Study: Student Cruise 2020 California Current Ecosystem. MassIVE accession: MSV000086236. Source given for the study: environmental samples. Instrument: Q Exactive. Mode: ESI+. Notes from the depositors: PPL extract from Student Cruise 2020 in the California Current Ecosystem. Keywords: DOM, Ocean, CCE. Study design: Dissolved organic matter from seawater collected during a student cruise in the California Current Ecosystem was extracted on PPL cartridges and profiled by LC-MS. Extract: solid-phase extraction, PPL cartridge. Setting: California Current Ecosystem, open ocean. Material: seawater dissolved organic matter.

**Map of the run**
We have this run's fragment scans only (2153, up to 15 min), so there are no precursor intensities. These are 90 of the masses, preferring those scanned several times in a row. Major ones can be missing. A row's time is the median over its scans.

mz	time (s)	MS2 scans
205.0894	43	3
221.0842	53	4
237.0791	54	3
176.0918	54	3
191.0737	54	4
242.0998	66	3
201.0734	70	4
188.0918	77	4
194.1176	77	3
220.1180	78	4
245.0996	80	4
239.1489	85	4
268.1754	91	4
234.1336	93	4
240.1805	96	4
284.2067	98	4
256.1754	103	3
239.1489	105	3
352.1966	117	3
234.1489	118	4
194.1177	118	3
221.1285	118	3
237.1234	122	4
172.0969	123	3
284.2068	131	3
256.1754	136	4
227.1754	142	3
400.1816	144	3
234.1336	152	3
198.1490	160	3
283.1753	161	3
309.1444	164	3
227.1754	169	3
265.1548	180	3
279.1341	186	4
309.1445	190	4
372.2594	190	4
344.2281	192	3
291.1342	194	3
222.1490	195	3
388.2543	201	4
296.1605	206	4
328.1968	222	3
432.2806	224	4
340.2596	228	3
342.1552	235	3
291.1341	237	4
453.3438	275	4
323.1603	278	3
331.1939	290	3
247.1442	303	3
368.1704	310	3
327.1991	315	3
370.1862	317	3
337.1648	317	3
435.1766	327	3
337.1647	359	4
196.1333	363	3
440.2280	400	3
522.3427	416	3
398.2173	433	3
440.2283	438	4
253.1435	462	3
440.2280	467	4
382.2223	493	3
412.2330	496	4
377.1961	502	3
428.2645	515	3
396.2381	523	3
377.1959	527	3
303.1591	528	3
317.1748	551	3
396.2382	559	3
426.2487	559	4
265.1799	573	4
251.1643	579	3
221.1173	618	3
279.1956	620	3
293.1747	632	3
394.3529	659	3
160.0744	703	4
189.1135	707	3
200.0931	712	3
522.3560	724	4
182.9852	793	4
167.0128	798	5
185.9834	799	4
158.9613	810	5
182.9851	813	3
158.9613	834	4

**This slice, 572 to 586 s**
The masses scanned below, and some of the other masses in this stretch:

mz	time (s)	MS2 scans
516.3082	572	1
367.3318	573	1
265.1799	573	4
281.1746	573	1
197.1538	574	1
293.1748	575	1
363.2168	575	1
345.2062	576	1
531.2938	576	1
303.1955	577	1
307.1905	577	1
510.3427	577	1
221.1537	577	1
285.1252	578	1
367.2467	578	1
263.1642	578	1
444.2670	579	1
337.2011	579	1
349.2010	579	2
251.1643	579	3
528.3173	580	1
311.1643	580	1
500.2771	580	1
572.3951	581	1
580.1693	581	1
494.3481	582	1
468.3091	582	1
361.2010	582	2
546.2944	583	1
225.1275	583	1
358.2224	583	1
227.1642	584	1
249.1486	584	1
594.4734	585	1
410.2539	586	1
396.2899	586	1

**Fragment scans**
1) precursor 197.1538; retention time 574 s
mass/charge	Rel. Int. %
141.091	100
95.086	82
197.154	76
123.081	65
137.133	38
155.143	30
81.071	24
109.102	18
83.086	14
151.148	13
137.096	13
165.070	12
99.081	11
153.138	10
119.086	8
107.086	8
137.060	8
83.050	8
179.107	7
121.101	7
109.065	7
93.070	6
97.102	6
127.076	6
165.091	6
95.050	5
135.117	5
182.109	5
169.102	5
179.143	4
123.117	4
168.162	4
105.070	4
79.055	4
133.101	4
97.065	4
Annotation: The ion is C12H21O2+.
Peak formulas, by exact mass: 81.071 C6H9+ | 83.050 C5H7O+ | 83.086 C6H11+ | 93.070 C7H9+ | 95.050 C6H7O+ | 95.086 C7H11+ | 97.102 C7H13+ | 99.081 C6H11O+ (loss of C6H10O) | 107.086 C8H11+ (loss of C4H10O2) | 109.065 C7H9O+ (loss of C5H12O) | 109.102 C8H13+ (loss of C4H8O2) | 119.086 C9H11+ | 123.081 C8H11O+ (loss of C4H10O) | 123.117 C9H15+ (loss of C3H6O2) | 127.076 C7H11O2+ (loss of C5H10) | 135.117 C10H15+ (loss of C2H6O2) | 137.096 C9H13O+ (loss of C3H8O) | 137.133 C10H17+ (loss of C2H4O2) | 141.091 C8H13O2+ (loss of C4H8) | 151.148 C11H19+ (loss of CH2O2) | 155.143 C10H19O+ (loss of C2H2O) | 179.143 C12H19O+ (loss of H2O) | 197.154 C12H21O2+ precursor

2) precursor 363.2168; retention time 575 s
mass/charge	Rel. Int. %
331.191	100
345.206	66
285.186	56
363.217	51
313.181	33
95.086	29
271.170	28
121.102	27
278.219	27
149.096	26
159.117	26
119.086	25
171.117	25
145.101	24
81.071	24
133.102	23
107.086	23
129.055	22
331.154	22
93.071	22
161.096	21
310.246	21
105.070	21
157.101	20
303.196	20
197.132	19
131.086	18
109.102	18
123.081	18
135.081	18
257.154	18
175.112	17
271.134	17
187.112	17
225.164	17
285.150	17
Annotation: The ion is C21H31O5+.
Peak formulas, by exact mass: 81.071 C6H9+ | 93.071 C7H9+ | 95.086 C7H11+ | 105.070 C8H9+ | 107.086 C8H11+ | 109.102 C8H13+ | 119.086 C9H11+ | 123.081 C8H11O+ | 129.055 C6H9O3+ | 131.086 C10H11+ | 135.081 C9H11O+ | 149.096 C10H13O+ | 157.101 C12H13+ | 159.117 C12H15+ | 161.096 C11H13O+ | 171.117 C13H15+ | 175.112 C12H15O+ | 187.112 C13H15O+ | 225.164 C17H21+ | 257.154 C17H21O2+ | 271.170 C18H23O2+ (loss of C3H8O3) | 285.150 C18H21O3+ | 285.186 C19H25O2+ (loss of C2H6O3) | 303.196 C19H27O3+ (loss of C2H4O2) | 313.181 C20H25O3+ | 331.191 C20H27O4+ (loss of CH4O) | 363.217 C21H31O5+ precursor

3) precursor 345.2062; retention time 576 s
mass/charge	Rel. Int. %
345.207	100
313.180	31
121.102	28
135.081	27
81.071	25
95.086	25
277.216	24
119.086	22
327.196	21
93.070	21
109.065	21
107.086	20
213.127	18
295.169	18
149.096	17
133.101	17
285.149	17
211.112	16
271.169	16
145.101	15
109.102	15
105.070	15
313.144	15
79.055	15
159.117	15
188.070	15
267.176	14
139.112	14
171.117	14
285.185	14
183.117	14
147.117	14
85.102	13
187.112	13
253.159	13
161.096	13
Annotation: The ion is C21H29O4+.
Peak formulas, by exact mass: 79.055 C6H7+ | 81.071 C6H9+ | 85.102 C6H13+ | 93.070 C7H9+ | 95.086 C7H11+ | 105.070 C8H9+ | 107.086 C8H11+ | 109.065 C7H9O+ | 109.102 C8H13+ | 119.086 C9H11+ | 135.081 C9H11O+ | 139.112 C9H15O+ | 147.117 C11H15+ | 149.096 C10H13O+ | 159.117 C12H15+ | 161.096 C11H13O+ | 171.117 C13H15+ | 183.117 C14H15+ | 187.112 C13H15O+ | 211.112 C15H15O+ | 213.127 C15H17O+ | 253.159 C18H21O+ (loss of C3H8O3) | 267.176 C19H23O+ (loss of C2H6O3) | 271.169 C18H23O2+ (loss of C3H6O2) | 285.149 C18H21O3+ (loss of C3H8O) | 295.169 C20H23O2+ | 313.180 C20H25O3+ (loss of CH4O) | 327.196 C21H27O3+ (loss of H2O) | 345.207 C21H29O4+ precursor

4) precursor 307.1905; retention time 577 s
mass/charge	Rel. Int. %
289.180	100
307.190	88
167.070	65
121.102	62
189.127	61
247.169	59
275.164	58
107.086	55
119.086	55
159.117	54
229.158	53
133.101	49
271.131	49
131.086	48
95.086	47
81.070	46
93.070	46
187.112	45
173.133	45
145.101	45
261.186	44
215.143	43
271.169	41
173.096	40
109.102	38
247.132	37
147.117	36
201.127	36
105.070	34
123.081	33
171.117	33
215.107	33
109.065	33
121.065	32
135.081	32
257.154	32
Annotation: The ion is C18H27O4+.
Peak formulas, by exact mass: 81.070 C6H9+ | 93.070 C7H9+ | 95.086 C7H11+ | 105.070 C8H9+ | 107.086 C8H11+ | 109.065 C7H9O+ | 109.102 C8H13+ | 119.086 C9H11+ | 121.065 C8H9O+ | 123.081 C8H11O+ | 131.086 C10H11+ | 135.081 C9H11O+ | 147.117 C11H15+ | 159.117 C12H15+ | 167.070 C9H11O3+ | 171.117 C13H15+ | 173.096 C12H13O+ | 173.133 C13H17+ | 187.112 C13H15O+ | 189.127 C13H17O+ | 201.127 C14H17O+ | 215.143 C15H19O+ (loss of C3H8O3) | 247.169 C16H23O2+ (loss of C2H4O2) | 257.154 C17H21O2+ | 261.186 C17H25O2+ (loss of CH2O2) | 271.169 C18H23O2+ (loss of 2 H2O) | 275.164 C17H23O3+ (loss of CH4O) | 289.180 C18H25O3+ (loss of H2O) | 307.190 C18H27O4+ precursor

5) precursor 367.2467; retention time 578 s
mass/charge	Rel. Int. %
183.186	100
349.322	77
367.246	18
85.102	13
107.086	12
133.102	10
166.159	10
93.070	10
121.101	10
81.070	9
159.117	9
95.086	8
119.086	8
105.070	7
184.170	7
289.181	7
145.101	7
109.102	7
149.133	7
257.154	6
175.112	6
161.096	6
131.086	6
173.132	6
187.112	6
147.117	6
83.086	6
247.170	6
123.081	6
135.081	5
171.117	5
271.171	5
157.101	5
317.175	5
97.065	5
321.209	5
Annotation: Small ions: 171.117 C13H15+, 166.159 C11H20N+, 157.101 C12H13+, 149.133 C11H17+, 147.117 C11H15+, 135.081 C9H11O+, 131.086 C10H11+, 123.081 C8H11O+, 119.086 C9H11+, 109.102 C8H13+, 107.086 C8H11+, 105.070 C8H9+, 97.065 C6H9O+, 95.086 C7H11+, 93.070 C7H9+, 85.102 C6H13+, 83.086 C6H11+, 81.070 C6H9+.

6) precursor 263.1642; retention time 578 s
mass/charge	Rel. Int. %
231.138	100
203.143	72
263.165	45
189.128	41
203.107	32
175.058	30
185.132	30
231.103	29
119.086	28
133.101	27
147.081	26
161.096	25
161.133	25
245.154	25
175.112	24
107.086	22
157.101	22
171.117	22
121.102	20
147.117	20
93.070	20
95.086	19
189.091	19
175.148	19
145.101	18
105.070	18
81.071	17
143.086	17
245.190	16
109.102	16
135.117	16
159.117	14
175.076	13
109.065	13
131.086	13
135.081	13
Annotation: The ion is C16H23O3+.
Peak formulas, by exact mass: 81.071 C6H9+ | 93.070 C7H9+ | 95.086 C7H11+ | 105.070 C8H9+ | 107.086 C8H11+ | 109.065 C7H9O+ | 109.102 C8H13+ | 119.086 C9H11+ | 131.086 C10H11+ | 135.081 C9H11O+ | 135.117 C10H15+ | 143.086 C11H11+ | 147.081 C10H11O+ | 147.117 C11H15+ | 157.101 C12H13+ | 159.117 C12H15+ | 161.096 C11H13O+ | 161.133 C12H17+ | 171.117 C13H15+ (loss of C3H8O3) | 175.076 C11H11O2+ (loss of C5H12O) | 175.112 C12H15O+ (loss of C4H8O2) | 175.148 C13H19+ (loss of C3H4O3) | 185.132 C14H17+ (loss of C2H6O3) | 189.091 C12H13O2+ (loss of C4H10O) | 189.128 C13H17O+ (loss of C3H6O2) | 203.107 C13H15O2+ (loss of C3H8O) | 203.143 C14H19O+ (loss of C2H4O2) | 231.138 C15H19O2+ (loss of CH4O) | 245.154 C16H21O2+ (loss of H2O) | 263.165 C16H23O3+ precursor

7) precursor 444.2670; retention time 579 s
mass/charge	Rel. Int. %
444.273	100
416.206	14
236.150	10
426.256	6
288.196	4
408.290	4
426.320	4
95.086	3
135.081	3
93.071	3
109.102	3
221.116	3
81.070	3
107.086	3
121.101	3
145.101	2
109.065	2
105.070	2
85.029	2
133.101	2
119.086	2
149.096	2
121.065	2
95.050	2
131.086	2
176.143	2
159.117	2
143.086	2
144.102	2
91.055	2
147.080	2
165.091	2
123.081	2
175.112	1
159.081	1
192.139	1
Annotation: Small ions: 149.096 C10H13O+, 144.102 C7H14NO2+, 143.086 C11H11+, 135.081 C9H11O+, 131.086 C10H11+, 123.081 C8H11O+, 121.065 C8H9O+, 119.086 C9H11+, 109.102 C8H13+, 109.065 C7H9O+, 107.086 C8H11+, 105.070 C8H9+, 95.086 C7H11+, 95.050 C6H7O+, 93.071 C7H9+, 91.055 C7H7+, 85.029 C4H5O2+, 81.070 C6H9+.

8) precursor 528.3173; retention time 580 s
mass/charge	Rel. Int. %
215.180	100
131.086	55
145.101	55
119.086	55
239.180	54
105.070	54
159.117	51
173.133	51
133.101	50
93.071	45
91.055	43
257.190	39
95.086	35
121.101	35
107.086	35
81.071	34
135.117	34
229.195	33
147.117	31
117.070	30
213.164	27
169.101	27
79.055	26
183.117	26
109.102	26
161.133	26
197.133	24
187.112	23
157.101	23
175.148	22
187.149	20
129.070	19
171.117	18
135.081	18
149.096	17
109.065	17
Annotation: Best ion formula, uncertain: C27H46NO9+.
Peak formulas, by exact mass: 79.055 C6H7+ | 81.071 C6H9+ | 91.055 C7H7+ | 93.071 C7H9+ | 95.086 C7H11+ | 105.070 C8H9+ | 107.086 C8H11+ | 109.065 C7H9O+ | 109.102 C8H13+ | 117.070 C9H9+ | 119.086 C9H11+ | 129.070 C10H9+ | 131.086 C10H11+ | 135.081 C9H11O+ | 135.117 C10H15+ | 147.117 C11H15+ | 149.096 C10H13O+ | 157.101 C12H13+ | 159.117 C12H15+ | 161.133 C12H17+ | 169.101 C13H13+ | 171.117 C13H15+ | 173.133 C13H17+ | 175.148 C13H19+ | 183.117 C14H15+ | 187.112 C13H15O+ | 187.149 C14H19+ | 197.133 C15H17+ | 213.164 C16H21+ | 215.180 C16H23+ | 229.195 C17H25+ | 239.180 C18H23+ | 257.190 C18H25O+

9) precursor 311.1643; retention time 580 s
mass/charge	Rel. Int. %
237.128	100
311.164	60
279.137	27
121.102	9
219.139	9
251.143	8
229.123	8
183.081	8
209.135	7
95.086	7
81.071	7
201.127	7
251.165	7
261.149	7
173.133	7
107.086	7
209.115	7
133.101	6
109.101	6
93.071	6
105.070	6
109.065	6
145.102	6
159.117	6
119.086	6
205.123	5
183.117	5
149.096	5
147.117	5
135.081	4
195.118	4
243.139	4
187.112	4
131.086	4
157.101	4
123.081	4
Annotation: The ion is C20H23O3+.
Peak formulas, by exact mass: 81.071 C6H9+ | 93.071 C7H9+ | 95.086 C7H11+ | 105.070 C8H9+ | 107.086 C8H11+ | 109.065 C7H9O+ | 109.101 C8H13+ | 119.086 C9H11+ | 123.081 C8H11O+ | 131.086 C10H11+ | 135.081 C9H11O+ | 147.117 C11H15+ | 149.096 C10H13O+ | 157.101 C12H13+ | 159.117 C12H15+ | 173.133 C13H17+ | 183.081 C13H11O+ | 183.117 C14H15+ | 187.112 C13H15O+ | 195.118 C15H15+ | 205.123 C13H17O2+ | 219.139 C14H19O2+ (loss of C6H4O) | 229.123 C15H17O2+ (loss of C5H6O) | 237.128 C17H17O+ (loss of C3H6O2) | 243.139 C16H19O2+ (loss of C4H4O) | 261.149 C16H21O3+ (loss of C4H2) | 311.164 C20H23O3+ precursor

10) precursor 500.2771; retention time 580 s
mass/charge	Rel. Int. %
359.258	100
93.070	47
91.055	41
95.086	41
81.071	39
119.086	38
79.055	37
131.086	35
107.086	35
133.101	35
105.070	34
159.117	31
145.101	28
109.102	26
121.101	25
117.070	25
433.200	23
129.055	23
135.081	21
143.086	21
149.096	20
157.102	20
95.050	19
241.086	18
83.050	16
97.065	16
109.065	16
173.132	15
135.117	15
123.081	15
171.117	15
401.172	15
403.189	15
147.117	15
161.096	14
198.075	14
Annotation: lysophosphatidylethanolamine; LPE 20:5; C25H42NO7P; [M+H]+.
Peak formulas, by exact mass: 79.055 C6H7+ | 81.071 C6H9+ | 83.050 C5H7O+ | 91.055 C7H7+ | 93.070 C7H9+ | 95.050 C6H7O+ | 95.086 C7H11+ | 97.065 C6H9O+ | 105.070 C8H9+ | 107.086 C8H11+ | 109.065 C7H9O+ | 109.102 C8H13+ | 117.070 C9H9+ | 119.086 C9H11+ | 123.081 C8H11O+ | 129.055 C6H9O3+ | 131.086 C10H11+ | 135.081 C9H11O+ | 135.117 C10H15+ | 143.086 C11H11+ | 147.117 C11H15+ | 149.096 C10H13O+ | 157.102 C12H13+ | 159.117 C12H15+ | 161.096 C11H13O+ | 171.117 C13H15+ | 173.132 C13H17+ | 241.086 C15H13O3+ | 359.258 C23H35O3+ | 403.189 C19H32O7P+ (loss of C6H11N)

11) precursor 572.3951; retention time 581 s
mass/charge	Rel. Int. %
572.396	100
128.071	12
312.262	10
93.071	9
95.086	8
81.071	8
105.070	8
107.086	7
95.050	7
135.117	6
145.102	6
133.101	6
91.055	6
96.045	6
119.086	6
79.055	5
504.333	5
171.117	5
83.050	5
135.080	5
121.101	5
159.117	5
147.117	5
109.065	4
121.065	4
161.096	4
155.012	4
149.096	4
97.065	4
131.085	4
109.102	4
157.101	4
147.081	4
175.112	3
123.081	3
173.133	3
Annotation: Best ion formula, uncertain: C34H54NO6+.
Peak formulas, by exact mass: 79.055 C6H7+ | 81.071 C6H9+ | 83.050 C5H7O+ | 91.055 C7H7+ | 93.071 C7H9+ | 95.050 C6H7O+ | 95.086 C7H11+ | 96.045 C5H6NO+ | 97.065 C6H9O+ | 105.070 C8H9+ | 107.086 C8H11+ | 109.065 C7H9O+ | 109.102 C8H13+ | 119.086 C9H11+ | 121.065 C8H9O+ | 123.081 C8H11O+ | 128.071 C6H10NO2+ | 131.085 C10H11+ | 135.080 C9H11O+ | 135.117 C10H15+ | 147.081 C10H11O+ | 147.117 C11H15+ | 149.096 C10H13O+ | 157.101 C12H13+ | 159.117 C12H15+ | 161.096 C11H13O+ | 171.117 C13H15+ | 173.133 C13H17+ | 175.112 C12H15O+ | 504.333 C29H46NO6+ (loss of C5H8) | 572.396 C34H54NO6+ precursor

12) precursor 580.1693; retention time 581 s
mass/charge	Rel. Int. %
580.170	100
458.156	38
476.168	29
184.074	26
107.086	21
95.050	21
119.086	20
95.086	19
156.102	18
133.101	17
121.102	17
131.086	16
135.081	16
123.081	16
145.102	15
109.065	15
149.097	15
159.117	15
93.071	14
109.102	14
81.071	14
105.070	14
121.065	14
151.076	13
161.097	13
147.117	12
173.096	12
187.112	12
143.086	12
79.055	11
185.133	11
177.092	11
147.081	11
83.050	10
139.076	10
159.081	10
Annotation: Small ions: 173.096 C12H13O+, 159.117 C12H15+, 159.081 C11H11O+, 156.102 C8H14NO2+, 149.097 C10H13O+, 147.117 C11H15+, 147.081 C10H11O+, 143.086 C11H11+, 139.076 C8H11O2+, 135.081 C9H11O+, 131.086 C10H11+, 123.081 C8H11O+, 121.065 C8H9O+, 119.086 C9H11+, 109.102 C8H13+, 109.065 C7H9O+, 107.086 C8H11+, 105.070 C8H9+, 95.086 C7H11+, 95.050 C6H7O+, 93.071 C7H9+.

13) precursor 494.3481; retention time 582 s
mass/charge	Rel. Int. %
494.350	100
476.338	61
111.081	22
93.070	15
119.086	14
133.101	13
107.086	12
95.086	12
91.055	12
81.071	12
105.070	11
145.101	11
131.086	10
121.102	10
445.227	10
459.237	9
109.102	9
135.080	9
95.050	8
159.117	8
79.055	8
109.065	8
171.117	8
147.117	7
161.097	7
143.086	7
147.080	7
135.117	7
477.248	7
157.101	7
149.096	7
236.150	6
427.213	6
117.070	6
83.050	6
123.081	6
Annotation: The ion is C28H48NO6+.
Peak formulas, by exact mass: 79.055 C6H7+ | 81.071 C6H9+ | 83.050 C5H7O+ | 91.055 C7H7+ | 93.070 C7H9+ | 95.050 C6H7O+ | 95.086 C7H11+ | 105.070 C8H9+ | 107.086 C8H11+ | 109.065 C7H9O+ | 109.102 C8H13+ | 111.081 C7H11O+ | 117.070 C9H9+ | 119.086 C9H11+ | 123.081 C8H11O+ | 131.086 C10H11+ | 135.080 C9H11O+ | 135.117 C10H15+ | 143.086 C11H11+ | 147.080 C10H11O+ | 147.117 C11H15+ | 149.096 C10H13O+ | 157.101 C12H13+ | 159.117 C12H15+ | 161.097 C11H13O+ | 171.117 C13H15+ | 236.150 C10H22NO5+ | 476.338 C28H46NO5+ (loss of H2O) | 494.350 C28H48NO6+ precursor

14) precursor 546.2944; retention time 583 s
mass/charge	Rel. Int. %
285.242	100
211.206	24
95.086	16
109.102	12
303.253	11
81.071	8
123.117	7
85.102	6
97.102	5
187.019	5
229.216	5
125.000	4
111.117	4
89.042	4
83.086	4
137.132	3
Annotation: Tentatively the lipid SQMG 14:0 (C23H44O11S, [M+NH4]+).
Peak formulas, by exact mass: 81.071 C6H9+ | 85.102 C6H13+ | 95.086 C7H11+ | 97.102 C7H13+ | 109.102 C8H13+ | 111.117 C8H15+ | 123.117 C9H15+ | 211.206 C14H27O+ | 229.216 C14H29O2+ | 285.242 C17H33O3+

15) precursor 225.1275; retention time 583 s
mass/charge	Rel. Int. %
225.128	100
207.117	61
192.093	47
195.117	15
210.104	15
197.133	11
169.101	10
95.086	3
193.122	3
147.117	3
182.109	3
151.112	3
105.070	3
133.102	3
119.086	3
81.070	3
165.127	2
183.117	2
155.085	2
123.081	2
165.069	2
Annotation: The ion is C16H17O+.
Peak formulas, by exact mass: 81.070 C6H9+ | 95.086 C7H11+ | 105.070 C8H9+ | 119.086 C9H11+ | 169.101 C13H13+ (loss of C3H4O) | 192.093 C15H12+• | 195.117 C15H15+ (loss of CH2O) | 197.133 C15H17+ (loss of CO) | 207.117 C16H15+ (loss of H2O) | 210.104 C15H14O+• | 225.128 C16H17O+ precursor

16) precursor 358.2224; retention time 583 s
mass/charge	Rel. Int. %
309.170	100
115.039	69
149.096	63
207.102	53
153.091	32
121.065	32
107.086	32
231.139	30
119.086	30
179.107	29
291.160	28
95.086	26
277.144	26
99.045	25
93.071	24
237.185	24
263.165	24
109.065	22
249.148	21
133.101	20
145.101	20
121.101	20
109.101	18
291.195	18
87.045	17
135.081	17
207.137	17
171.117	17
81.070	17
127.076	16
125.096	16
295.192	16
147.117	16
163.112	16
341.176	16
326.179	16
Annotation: C18H32NO6+; most likely C18H28O6 as [M+NH4]+. No structure assigned.
Peak formulas, by exact mass: 81.070 C6H9+ | 87.045 C4H7O2+ | 93.071 C7H9+ | 95.086 C7H11+ | 99.045 C5H7O2+ | 107.086 C8H11+ | 109.065 C7H9O+ | 109.101 C8H13+ | 115.039 C5H7O3+ | 119.086 C9H11+ | 121.065 C8H9O+ | 125.096 C8H13O+ | 127.076 C7H11O2+ | 135.081 C9H11O+ | 147.117 C11H15+ | 149.096 C10H13O+ | 153.091 C9H13O2+ | 163.112 C11H15O+ | 171.117 C13H15+ | 179.107 C11H15O2+ | 231.139 C15H19O2+ | 237.185 C15H25O2+ | 263.165 C16H23O3+ | 277.144 C16H21O4+ | 291.160 C17H23O4+ | 295.192 C17H27O4+ (loss of CH5NO2) | 309.170 C17H25O5+

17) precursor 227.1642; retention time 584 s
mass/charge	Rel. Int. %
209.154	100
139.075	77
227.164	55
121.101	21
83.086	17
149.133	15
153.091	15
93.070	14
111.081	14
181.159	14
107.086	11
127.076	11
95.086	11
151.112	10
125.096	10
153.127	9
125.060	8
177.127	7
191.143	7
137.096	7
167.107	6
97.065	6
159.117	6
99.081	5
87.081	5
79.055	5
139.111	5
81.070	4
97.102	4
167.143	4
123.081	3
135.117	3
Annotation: C13H23O3+; most likely C13H22O3 as [M+H]+. No structure assigned.
Peak formulas, by exact mass: 79.055 C6H7+ | 81.070 C6H9+ | 83.086 C6H11+ | 87.081 C5H11O+ | 93.070 C7H9+ | 95.086 C7H11+ | 97.065 C6H9O+ | 99.081 C6H11O+ | 107.086 C8H11+ | 111.081 C7H11O+ | 125.060 C7H9O2+ | 125.096 C8H13O+ | 127.076 C7H11O2+ | 137.096 C9H13O+ (loss of C4H10O2) | 139.075 C8H11O2+ (loss of C5H12O) | 139.111 C9H15O+ (loss of C4H8O2) | 149.133 C11H17+ (loss of C2H6O3) | 151.112 C10H15O+ (loss of C3H8O2) | 153.091 C9H13O2+ (loss of C4H10O) | 153.127 C10H17O+ (loss of C3H6O2) | 159.117 C12H15+ | 167.107 C10H15O2+ (loss of C3H8O) | 177.127 C12H17O+ | 181.159 C12H21O+ (loss of CH2O2) | 191.143 C13H19O+ (loss of 2 H2O) | 209.154 C13H21O2+ (loss of H2O) | 227.164 C13H23O3+ precursor

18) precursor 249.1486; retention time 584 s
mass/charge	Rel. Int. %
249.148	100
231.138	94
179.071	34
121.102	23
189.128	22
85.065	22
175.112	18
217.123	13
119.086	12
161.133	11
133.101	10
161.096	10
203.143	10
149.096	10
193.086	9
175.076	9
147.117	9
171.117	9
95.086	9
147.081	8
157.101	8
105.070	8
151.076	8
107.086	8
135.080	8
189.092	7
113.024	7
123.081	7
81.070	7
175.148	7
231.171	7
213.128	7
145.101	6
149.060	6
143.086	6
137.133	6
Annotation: The ion is C15H21O3+.
Peak formulas, by exact mass: 81.070 C6H9+ | 85.065 C5H9O+ | 95.086 C7H11+ | 105.070 C8H9+ | 107.086 C8H11+ | 113.024 C5H5O3+ | 119.086 C9H11+ | 123.081 C8H11O+ | 135.080 C9H11O+ | 137.133 C10H17+ | 143.086 C11H11+ | 147.081 C10H11O+ | 147.117 C11H15+ | 149.060 C9H9O2+ | 149.096 C10H13O+ | 151.076 C9H11O2+ (loss of C6H10O) | 157.101 C12H13+ (loss of C3H8O3) | 161.096 C11H13O+ (loss of C4H8O2) | 161.133 C12H17+ (loss of C3H4O3) | 171.117 C13H15+ (loss of C2H6O3) | 175.076 C11H11O2+ (loss of C4H10O) | 175.112 C12H15O+ (loss of C3H6O2) | 175.148 C13H19+ (loss of C2H2O3) | 179.071 C10H11O3+ (loss of C5H10) | 189.092 C12H13O2+ (loss of C3H8O) | 189.128 C13H17O+ (loss of C2H4O2) | 193.086 C11H13O3+ (loss of C4H8) | 203.143 C14H19O+ (loss of CH2O2) | 213.128 C15H17O+ (loss of 2 H2O) | 217.123 C14H17O2+ (loss of CH4O) | 231.138 C15H19O2+ (loss of H2O) | 249.148 C15H21O3+ precursor

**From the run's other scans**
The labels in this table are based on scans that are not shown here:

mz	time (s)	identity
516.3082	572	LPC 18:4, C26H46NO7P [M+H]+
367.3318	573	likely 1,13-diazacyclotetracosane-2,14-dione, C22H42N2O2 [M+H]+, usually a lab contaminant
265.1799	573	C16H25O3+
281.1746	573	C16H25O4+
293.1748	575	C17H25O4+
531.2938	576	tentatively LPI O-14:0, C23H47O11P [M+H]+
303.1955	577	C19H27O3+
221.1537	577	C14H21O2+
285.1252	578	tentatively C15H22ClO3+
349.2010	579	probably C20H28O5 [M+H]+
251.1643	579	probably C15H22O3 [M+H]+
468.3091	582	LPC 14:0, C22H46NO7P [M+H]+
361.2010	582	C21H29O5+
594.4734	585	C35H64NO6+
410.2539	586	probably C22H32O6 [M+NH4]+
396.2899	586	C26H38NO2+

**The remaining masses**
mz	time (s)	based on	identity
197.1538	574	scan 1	C12H21O2+
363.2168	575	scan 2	C21H31O5+
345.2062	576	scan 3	C21H29O4+
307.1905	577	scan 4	C18H27O4+
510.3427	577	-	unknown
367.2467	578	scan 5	unknown
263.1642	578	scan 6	C16H23O3+
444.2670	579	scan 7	unknown
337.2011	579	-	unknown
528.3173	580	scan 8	tentatively C27H46NO9+
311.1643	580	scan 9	C20H23O3+
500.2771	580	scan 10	LPE 20:5, C25H42NO7P [M+H]+
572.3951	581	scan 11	tentatively C34H54NO6+
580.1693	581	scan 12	unknown
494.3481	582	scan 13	C28H48NO6+
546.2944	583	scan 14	tentatively SQMG 14:0, C23H44O11S [M+NH4]+
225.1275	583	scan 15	C16H17O+
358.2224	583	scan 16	probably C18H28O6 [M+NH4]+
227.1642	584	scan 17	probably C13H22O3 [M+H]+
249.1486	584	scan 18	C15H21O3+